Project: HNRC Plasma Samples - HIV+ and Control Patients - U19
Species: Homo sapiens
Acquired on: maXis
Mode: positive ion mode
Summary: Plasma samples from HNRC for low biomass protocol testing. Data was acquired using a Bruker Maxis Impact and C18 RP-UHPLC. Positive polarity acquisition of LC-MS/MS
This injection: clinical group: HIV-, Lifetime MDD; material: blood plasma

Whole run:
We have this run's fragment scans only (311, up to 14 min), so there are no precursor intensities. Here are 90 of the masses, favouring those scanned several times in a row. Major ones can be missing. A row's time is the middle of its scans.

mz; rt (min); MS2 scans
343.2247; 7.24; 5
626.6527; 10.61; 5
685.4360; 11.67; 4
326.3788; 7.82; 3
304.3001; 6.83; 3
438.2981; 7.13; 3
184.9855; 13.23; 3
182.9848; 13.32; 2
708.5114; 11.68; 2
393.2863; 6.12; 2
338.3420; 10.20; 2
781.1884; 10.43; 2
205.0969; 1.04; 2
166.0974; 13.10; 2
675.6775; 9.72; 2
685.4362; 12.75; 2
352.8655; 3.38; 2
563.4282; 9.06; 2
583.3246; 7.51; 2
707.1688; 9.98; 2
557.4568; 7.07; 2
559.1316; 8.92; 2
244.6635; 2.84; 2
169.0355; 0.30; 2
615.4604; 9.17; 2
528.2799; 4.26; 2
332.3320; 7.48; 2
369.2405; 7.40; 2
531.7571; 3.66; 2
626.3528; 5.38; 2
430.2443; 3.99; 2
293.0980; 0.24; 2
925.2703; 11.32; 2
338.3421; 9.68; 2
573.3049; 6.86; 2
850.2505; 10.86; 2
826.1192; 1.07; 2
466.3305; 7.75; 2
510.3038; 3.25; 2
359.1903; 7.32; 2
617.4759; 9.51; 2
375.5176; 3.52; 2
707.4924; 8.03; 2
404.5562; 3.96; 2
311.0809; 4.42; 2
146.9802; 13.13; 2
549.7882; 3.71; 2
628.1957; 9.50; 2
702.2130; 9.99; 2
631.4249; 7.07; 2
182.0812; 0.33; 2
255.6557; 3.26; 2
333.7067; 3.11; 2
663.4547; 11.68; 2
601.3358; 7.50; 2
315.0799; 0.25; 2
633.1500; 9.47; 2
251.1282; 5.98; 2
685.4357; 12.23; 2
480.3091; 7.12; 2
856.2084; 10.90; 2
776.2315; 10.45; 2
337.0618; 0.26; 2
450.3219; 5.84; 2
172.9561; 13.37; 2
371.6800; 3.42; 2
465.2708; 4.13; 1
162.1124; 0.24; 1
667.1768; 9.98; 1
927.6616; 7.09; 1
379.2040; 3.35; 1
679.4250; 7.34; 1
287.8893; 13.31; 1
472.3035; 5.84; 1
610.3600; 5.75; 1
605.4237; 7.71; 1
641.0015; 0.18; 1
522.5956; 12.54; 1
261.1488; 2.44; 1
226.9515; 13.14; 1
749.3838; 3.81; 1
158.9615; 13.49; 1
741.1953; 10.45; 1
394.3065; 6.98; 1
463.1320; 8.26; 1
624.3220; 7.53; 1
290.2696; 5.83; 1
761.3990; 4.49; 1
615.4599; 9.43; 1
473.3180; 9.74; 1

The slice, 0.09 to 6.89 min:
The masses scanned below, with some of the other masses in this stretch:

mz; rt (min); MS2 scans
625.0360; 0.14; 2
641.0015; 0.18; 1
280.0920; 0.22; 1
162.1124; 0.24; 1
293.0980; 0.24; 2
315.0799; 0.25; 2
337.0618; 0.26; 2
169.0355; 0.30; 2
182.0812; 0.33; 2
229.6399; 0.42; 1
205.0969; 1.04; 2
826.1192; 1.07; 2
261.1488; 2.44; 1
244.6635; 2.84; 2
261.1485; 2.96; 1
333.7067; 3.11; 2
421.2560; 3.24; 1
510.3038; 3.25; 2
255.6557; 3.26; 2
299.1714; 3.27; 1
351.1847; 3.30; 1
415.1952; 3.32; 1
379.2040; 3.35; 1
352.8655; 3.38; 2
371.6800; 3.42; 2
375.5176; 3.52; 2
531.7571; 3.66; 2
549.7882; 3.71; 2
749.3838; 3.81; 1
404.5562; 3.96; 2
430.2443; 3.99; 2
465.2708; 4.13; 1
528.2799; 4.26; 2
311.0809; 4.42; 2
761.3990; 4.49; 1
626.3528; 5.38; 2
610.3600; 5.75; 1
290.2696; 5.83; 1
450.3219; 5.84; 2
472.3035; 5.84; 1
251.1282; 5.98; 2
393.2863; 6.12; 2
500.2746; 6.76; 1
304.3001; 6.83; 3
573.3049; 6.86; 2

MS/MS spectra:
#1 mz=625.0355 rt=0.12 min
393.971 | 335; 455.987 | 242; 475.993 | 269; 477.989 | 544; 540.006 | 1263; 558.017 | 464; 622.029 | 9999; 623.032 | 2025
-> Likely inorganic or metal-containing ion. A better scan would help confirm this. (p = 0.67)

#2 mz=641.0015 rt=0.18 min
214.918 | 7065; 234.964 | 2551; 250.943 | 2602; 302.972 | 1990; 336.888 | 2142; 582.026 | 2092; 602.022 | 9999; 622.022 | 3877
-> Likely inorganic or metal-containing ion. A better scan would help confirm this. (p = 0.78)

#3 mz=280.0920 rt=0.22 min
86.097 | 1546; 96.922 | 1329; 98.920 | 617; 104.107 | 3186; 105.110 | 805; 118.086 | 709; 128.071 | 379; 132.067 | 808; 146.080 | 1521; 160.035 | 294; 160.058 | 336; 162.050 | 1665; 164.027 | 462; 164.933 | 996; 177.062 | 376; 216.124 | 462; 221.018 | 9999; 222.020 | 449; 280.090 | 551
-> [M+Na]+ of C8H20NO6P, probably Glycero-3-phosphocholine, C[N+](C)(C)CCOP(=O)([O-])OCC(O)CO. (p = 0.82).
Peak assignments:
- m/z 280.090 C8H20NNaO6P+ precursor
- m/z 221.018 C5H11NaO6P+ from *CCOP(=O)([O-])OCC(O)CO
- m/z 146.080 C6H12NO3+
- m/z 118.086 C5H12NO2+
- m/z 104.107 C5H14NO+ choline
- m/z 86.097 C5H12N+
Structure candidates for C8H20NO6P [M+Na]+, most likely first:
- Glycero-3-phosphocholine, C[N+](C)(C)CCOP(=O)([O-])OCC(O)CO, p=82%
- beta-glycerylphosphocholine, C[N+](C)(C)CCOP(=O)([O-])OC(CO)CO, p=3%
- other, p=15%

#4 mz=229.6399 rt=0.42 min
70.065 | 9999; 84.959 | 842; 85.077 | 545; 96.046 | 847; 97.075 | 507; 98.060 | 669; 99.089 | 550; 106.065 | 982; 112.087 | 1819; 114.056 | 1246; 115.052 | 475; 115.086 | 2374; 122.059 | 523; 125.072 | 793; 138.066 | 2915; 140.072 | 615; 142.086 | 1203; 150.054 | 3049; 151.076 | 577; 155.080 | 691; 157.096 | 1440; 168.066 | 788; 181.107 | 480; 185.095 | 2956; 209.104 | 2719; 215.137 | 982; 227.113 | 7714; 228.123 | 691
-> Unassigned.

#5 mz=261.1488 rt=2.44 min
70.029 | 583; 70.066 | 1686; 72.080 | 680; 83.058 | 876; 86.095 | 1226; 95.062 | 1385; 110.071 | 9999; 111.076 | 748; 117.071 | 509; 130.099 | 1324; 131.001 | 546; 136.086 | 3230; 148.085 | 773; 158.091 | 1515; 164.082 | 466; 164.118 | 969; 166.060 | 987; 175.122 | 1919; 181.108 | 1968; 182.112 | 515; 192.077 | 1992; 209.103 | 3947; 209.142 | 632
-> Fragments with one fitting formula: 110.071 C5H8N3+, 70.066 C4H8N+, 70.029 C3H4NO+. Often a marker: 110.071 (histidine immonium), 70.066 (proline immonium); isomers are possible.

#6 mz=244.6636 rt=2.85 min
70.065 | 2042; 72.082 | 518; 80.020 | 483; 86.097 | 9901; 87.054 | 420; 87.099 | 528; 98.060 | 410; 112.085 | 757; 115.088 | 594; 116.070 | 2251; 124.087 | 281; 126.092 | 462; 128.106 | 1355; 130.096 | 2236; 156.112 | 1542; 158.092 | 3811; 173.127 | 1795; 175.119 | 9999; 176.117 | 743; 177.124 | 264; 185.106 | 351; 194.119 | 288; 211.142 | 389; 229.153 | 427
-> Not annotated.

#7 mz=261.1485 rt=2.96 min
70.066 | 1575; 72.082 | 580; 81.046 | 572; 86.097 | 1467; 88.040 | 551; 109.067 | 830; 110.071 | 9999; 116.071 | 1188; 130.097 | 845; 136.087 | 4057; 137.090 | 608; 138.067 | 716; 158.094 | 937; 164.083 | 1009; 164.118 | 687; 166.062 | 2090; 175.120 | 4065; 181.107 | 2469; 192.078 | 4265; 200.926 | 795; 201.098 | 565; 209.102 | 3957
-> Fragments with one fitting formula: 130.097 C5H12N3O+, 110.071 C5H8N3+, 86.097 C5H12N+. Often a marker: 110.071 (histidine immonium); isomers are possible.

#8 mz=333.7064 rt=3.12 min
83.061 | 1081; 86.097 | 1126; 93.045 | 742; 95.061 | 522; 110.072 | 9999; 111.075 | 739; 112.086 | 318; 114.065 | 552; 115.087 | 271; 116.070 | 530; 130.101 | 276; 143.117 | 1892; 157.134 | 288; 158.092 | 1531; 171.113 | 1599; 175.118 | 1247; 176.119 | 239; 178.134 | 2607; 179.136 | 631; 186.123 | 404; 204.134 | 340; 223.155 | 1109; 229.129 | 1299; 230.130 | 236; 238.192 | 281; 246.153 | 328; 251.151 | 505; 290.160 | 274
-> Fragments with one fitting formula: 110.072 C5H8N3+, 95.061 C5H7N2+, 93.045 C5H5N2+, 86.097 C5H12N+. Often a marker: 110.072 (histidine immonium); isomers are possible.

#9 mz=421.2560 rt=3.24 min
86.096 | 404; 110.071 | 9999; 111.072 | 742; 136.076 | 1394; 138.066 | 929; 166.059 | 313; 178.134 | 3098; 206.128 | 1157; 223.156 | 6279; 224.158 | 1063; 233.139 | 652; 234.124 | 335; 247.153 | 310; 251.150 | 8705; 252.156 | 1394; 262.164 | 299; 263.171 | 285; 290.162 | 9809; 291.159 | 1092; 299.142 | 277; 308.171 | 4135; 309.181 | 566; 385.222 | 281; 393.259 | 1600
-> Fragments with one fitting formula: 136.076 C8H10NO+, 110.071 C5H8N3+. Often a marker: 110.071 (histidine immonium); isomers are possible.

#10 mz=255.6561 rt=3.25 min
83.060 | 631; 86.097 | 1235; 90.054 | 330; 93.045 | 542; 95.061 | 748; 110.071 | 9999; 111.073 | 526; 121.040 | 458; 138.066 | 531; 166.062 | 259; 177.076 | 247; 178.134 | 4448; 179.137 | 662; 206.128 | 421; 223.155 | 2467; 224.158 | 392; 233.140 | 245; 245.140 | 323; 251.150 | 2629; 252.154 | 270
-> No confident match or formula.

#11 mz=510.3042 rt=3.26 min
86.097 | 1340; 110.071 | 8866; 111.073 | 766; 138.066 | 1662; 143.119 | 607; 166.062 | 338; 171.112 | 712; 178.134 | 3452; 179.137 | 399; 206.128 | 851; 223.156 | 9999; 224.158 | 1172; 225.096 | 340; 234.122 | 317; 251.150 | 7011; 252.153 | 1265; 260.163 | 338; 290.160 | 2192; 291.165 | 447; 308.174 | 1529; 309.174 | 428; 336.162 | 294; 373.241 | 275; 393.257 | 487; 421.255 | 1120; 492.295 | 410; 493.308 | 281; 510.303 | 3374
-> Tentatively CC(C)CC(NC(=O)CNC(=O)C(CC(C)C)NC(=O)C(N)Cc1cnc[nH]1)C(=O)NC(C)C(=O)O or a related isomer (C23H39N7O6, [M+H]+). (p = 0.52).
Peak assignments:
- m/z 510.303 C23H40N7O6+ precursor
- m/z 492.295 C23H38N7O5+ (loss of H2O)
- m/z 421.255 C20H33N6O4+ (loss of C3H7NO2)
- m/z 308.174 C16H24N2O4+•
- m/z 290.160 C13H24NO6+
- m/z 251.150 C12H19N4O2+
- m/z 223.156 C11H19N4O+
- m/z 206.128 C11H16N3O+
- m/z 178.134 C10H16N3+
- m/z 171.112 C8H15N2O2+
- m/z 143.119 C7H15N2O+
- m/z 138.066 C6H8N3O+
- m/z 110.071 C5H8N3+
- m/z 86.097 C5H12N+
Structure candidates for C23H39N7O6 [M+H]+, most likely first:
- CC(C)CC(NC(=O)CNC(=O)C(CC(C)C)NC(=O)C(N)Cc1cnc[nH]1)C(=O)NC(C)C(=O)O, p=32%
- CCC(C)C(NC(=O)C(N)Cc1cnc[nH]1)C(=O)NCC(=O)NC(CC(C)C)C(=O)NC(C)C(=O)O (in silico), p=3%
- other, p=65%

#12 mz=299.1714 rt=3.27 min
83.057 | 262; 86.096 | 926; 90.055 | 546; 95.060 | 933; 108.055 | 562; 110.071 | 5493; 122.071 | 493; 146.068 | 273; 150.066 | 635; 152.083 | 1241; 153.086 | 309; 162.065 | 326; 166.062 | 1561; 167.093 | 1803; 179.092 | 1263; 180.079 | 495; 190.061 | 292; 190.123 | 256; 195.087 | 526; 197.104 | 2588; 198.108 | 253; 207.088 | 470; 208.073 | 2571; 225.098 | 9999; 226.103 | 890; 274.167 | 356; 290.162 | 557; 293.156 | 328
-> Best ion formula, uncertain: C13H23N4O4+. (p = 0.75).
Peak assignments:
- m/z 225.098 C9H13N4O3+ (loss of C4H10O)
- m/z 208.073 C11H12O4+•
- m/z 197.104 C8H13N4O2+
- m/z 195.087 C8H11N4O2+
- m/z 179.092 C8H11N4O+
- m/z 167.093 C7H11N4O+
- m/z 166.062 C7H8N3O2+
- m/z 152.083 C9H12O2+•
- m/z 150.066 C7H8N3O+
- m/z 122.071 C6H8N3+
- m/z 110.071 C5H8N3+
- m/z 108.055 C5H6N3+
- m/z 95.060 C5H7N2+
- m/z 90.055 C3H8NO2+
- m/z 86.096 C5H12N+

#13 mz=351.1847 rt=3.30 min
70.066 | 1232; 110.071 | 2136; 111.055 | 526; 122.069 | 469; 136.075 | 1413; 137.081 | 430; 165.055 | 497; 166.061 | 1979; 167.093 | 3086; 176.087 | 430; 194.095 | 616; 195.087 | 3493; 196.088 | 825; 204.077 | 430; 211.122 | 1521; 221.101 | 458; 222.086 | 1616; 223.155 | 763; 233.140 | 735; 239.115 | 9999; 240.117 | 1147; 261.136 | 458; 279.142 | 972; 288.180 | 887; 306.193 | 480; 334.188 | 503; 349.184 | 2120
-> Fragments with one fitting formula: 167.093 C7H11N4O+, 111.055 C5H7N2O+, 110.071 C5H8N3+. Often a marker: 110.071 (histidine immonium); isomers are possible.

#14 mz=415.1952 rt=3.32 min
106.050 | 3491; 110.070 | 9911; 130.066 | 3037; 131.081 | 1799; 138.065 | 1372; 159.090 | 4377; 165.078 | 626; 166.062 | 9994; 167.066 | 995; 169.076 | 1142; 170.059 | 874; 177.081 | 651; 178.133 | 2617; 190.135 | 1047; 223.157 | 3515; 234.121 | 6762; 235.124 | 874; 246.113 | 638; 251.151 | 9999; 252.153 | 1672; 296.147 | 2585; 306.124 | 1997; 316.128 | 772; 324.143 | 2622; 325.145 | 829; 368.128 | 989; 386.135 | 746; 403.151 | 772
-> Fragments with one fitting formula: 106.050 C3H8NO3+.

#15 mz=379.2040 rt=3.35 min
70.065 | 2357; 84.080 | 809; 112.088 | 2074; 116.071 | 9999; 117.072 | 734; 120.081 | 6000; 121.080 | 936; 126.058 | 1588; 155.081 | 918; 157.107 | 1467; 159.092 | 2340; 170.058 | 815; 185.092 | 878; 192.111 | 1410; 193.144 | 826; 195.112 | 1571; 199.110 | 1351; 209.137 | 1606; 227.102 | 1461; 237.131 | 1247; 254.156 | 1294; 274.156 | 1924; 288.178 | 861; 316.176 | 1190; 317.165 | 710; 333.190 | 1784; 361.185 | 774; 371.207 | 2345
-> Fragments with one fitting formula: 159.092 C10H11N2+, 120.081 C8H10N+, 116.071 C5H10NO2+, 84.080 C5H10N+, 70.065 C4H8N+. Often a marker: 159.092 (tryptophan immonium), 120.081 (phenylalanine immonium), 70.065 (proline immonium); isomers are possible.

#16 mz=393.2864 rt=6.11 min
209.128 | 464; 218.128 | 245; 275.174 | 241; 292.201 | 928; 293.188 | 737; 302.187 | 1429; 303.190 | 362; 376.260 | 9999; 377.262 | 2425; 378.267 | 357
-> Tentatively CC(C)(C)C(=O)Nc1cc(NC(=O)C(C)(C)C)cc(NC(=O)C(C)(C)C)c1 (C21H33N3O3, [M+NH4]+). (p = 0.67). Likely class: Benzene and substituted derivatives.
Peak assignments:
- m/z 376.260 C21H34N3O3+ (loss of NH3)
- m/z 292.201 C16H26N3O2+
- m/z 209.128 C11H17N2O2+
Structure candidates for C21H33N3O3 [M+NH4]+, most likely first:
- CC(C)(C)C(=O)Nc1cc(NC(=O)C(C)(C)C)cc(NC(=O)C(C)(C)C)c1, p=67%
- N-[3,5-bis(2-methylbutanoylamino)phenyl]-2-methylbutanamide, CCC(C)C(=O)Nc1cc(NC(=O)C(C)CC)cc(NC(=O)C(C)CC)c1, p=5%
- other, p=28%

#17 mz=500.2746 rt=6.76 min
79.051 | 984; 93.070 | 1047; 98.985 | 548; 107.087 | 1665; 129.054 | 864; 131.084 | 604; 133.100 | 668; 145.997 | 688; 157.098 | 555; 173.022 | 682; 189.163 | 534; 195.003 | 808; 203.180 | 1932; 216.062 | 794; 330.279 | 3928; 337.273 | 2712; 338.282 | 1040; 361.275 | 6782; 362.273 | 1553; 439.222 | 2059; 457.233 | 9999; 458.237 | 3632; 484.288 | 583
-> C23H44NNaO7P+; most likely C23H44NO7P as [M+Na]+. No structure assigned. (p = 0.96).
Peak assignments:
- m/z 457.233 C21H39NaO7P+ (loss of C2H5N)
- m/z 439.222 C21H37NaO6P+ (loss of C2H7NO)
- m/z 337.273 C21H37O3+
- m/z 330.279 C22H36NO+
- m/z 203.180 C15H23+
- m/z 195.003 C3H9NaO6P+
- m/z 189.163 C14H21+
- m/z 129.054 C6H9O3+
- m/z 107.087 C8H11+
- m/z 93.070 C7H9+

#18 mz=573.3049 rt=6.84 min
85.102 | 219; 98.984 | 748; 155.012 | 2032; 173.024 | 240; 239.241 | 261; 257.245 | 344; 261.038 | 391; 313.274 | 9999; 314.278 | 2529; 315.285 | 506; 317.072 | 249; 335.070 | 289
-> Likely the lipid LPI 16:0 (C25H49O12P, [M+H]+). A better scan would help confirm this. (p = 0.70).
Peak assignments:
- m/z 313.274 C19H37O3+
- m/z 98.984 H4O4P+

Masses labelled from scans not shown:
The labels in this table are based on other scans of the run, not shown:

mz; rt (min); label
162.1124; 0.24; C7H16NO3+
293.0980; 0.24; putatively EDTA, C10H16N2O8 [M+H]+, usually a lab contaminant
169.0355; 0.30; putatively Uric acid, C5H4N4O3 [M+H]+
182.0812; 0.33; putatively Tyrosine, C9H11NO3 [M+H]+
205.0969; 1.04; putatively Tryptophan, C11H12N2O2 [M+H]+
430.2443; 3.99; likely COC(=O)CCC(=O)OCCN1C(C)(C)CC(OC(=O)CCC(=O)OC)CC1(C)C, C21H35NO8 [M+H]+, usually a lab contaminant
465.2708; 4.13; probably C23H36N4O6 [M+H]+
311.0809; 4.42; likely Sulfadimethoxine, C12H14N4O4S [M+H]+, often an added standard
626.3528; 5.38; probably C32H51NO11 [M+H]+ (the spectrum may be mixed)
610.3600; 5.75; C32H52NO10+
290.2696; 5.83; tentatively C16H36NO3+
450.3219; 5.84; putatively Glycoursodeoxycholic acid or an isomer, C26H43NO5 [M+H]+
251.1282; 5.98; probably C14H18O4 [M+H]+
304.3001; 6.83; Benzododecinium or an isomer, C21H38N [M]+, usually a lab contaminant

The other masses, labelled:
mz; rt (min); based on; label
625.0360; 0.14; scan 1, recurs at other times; probably an inorganic or metal-containing ion (perhaps background, or a peak's tail)
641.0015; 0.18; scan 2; probably an inorganic or metal-containing ion
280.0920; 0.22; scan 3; likely Glycero-3-phosphocholine, C8H20NO6P [M+Na]+
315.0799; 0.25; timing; probably [M+Na]+ of the molecule that gives 293.0980 (putatively EDTA), usually a lab contaminant
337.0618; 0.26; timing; probably [M+2Na-H]+ of the molecule that gives 293.0980 (putatively EDTA), usually a lab contaminant
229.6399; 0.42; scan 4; not assigned
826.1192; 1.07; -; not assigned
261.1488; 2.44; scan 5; not assigned
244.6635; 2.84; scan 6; not assigned
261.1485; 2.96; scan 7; not assigned
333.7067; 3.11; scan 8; not assigned
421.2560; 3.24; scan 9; not assigned
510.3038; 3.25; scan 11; tentatively CC(C)CC(NC(=O)CNC(=O)C(CC(C)C)NC(=O)C(N)Cc1cnc[nH]1)C(=O)NC(C)C(=O)O or an isomer, C23H39N7O6 [M+H]+
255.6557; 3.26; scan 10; not assigned
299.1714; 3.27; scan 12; tentatively C13H23N4O4+
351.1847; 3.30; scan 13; not assigned
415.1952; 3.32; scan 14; not assigned
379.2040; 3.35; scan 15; not assigned
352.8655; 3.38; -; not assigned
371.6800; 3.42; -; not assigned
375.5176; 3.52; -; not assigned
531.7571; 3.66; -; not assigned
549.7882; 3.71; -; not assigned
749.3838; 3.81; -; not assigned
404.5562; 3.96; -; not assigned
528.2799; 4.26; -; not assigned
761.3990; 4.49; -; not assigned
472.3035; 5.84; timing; probably [M+Na]+ of the molecule that gives 450.3219 (putatively Glycoursodeoxycholic acid or an isomer)
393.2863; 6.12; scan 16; tentatively CC(C)(C)C(=O)Nc1cc(NC(=O)C(C)(C)C)cc(NC(=O)C(C)(C)C)c1, C21H33N3O3 [M+NH4]+, usually a lab contaminant
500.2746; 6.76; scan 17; probably C23H44NO7P [M+Na]+
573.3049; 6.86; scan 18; likely LPI 16:0, C25H49O12P [M+H]+

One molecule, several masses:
- At 0.24 min, 3 masses probably come from one molecule, putatively EDTA (C10H16N2O8), usually a lab contaminant: 293.0980 [M+H]+, 315.0799 [M+Na]+ and 337.0618 [M+2Na-H]+.
- At 5.84 min, 2 masses probably come from one molecule, putatively Glycoursodeoxycholic acid or an isomer (C26H43NO5): 450.3219 [M+H]+ and 472.3035 [M+Na]+.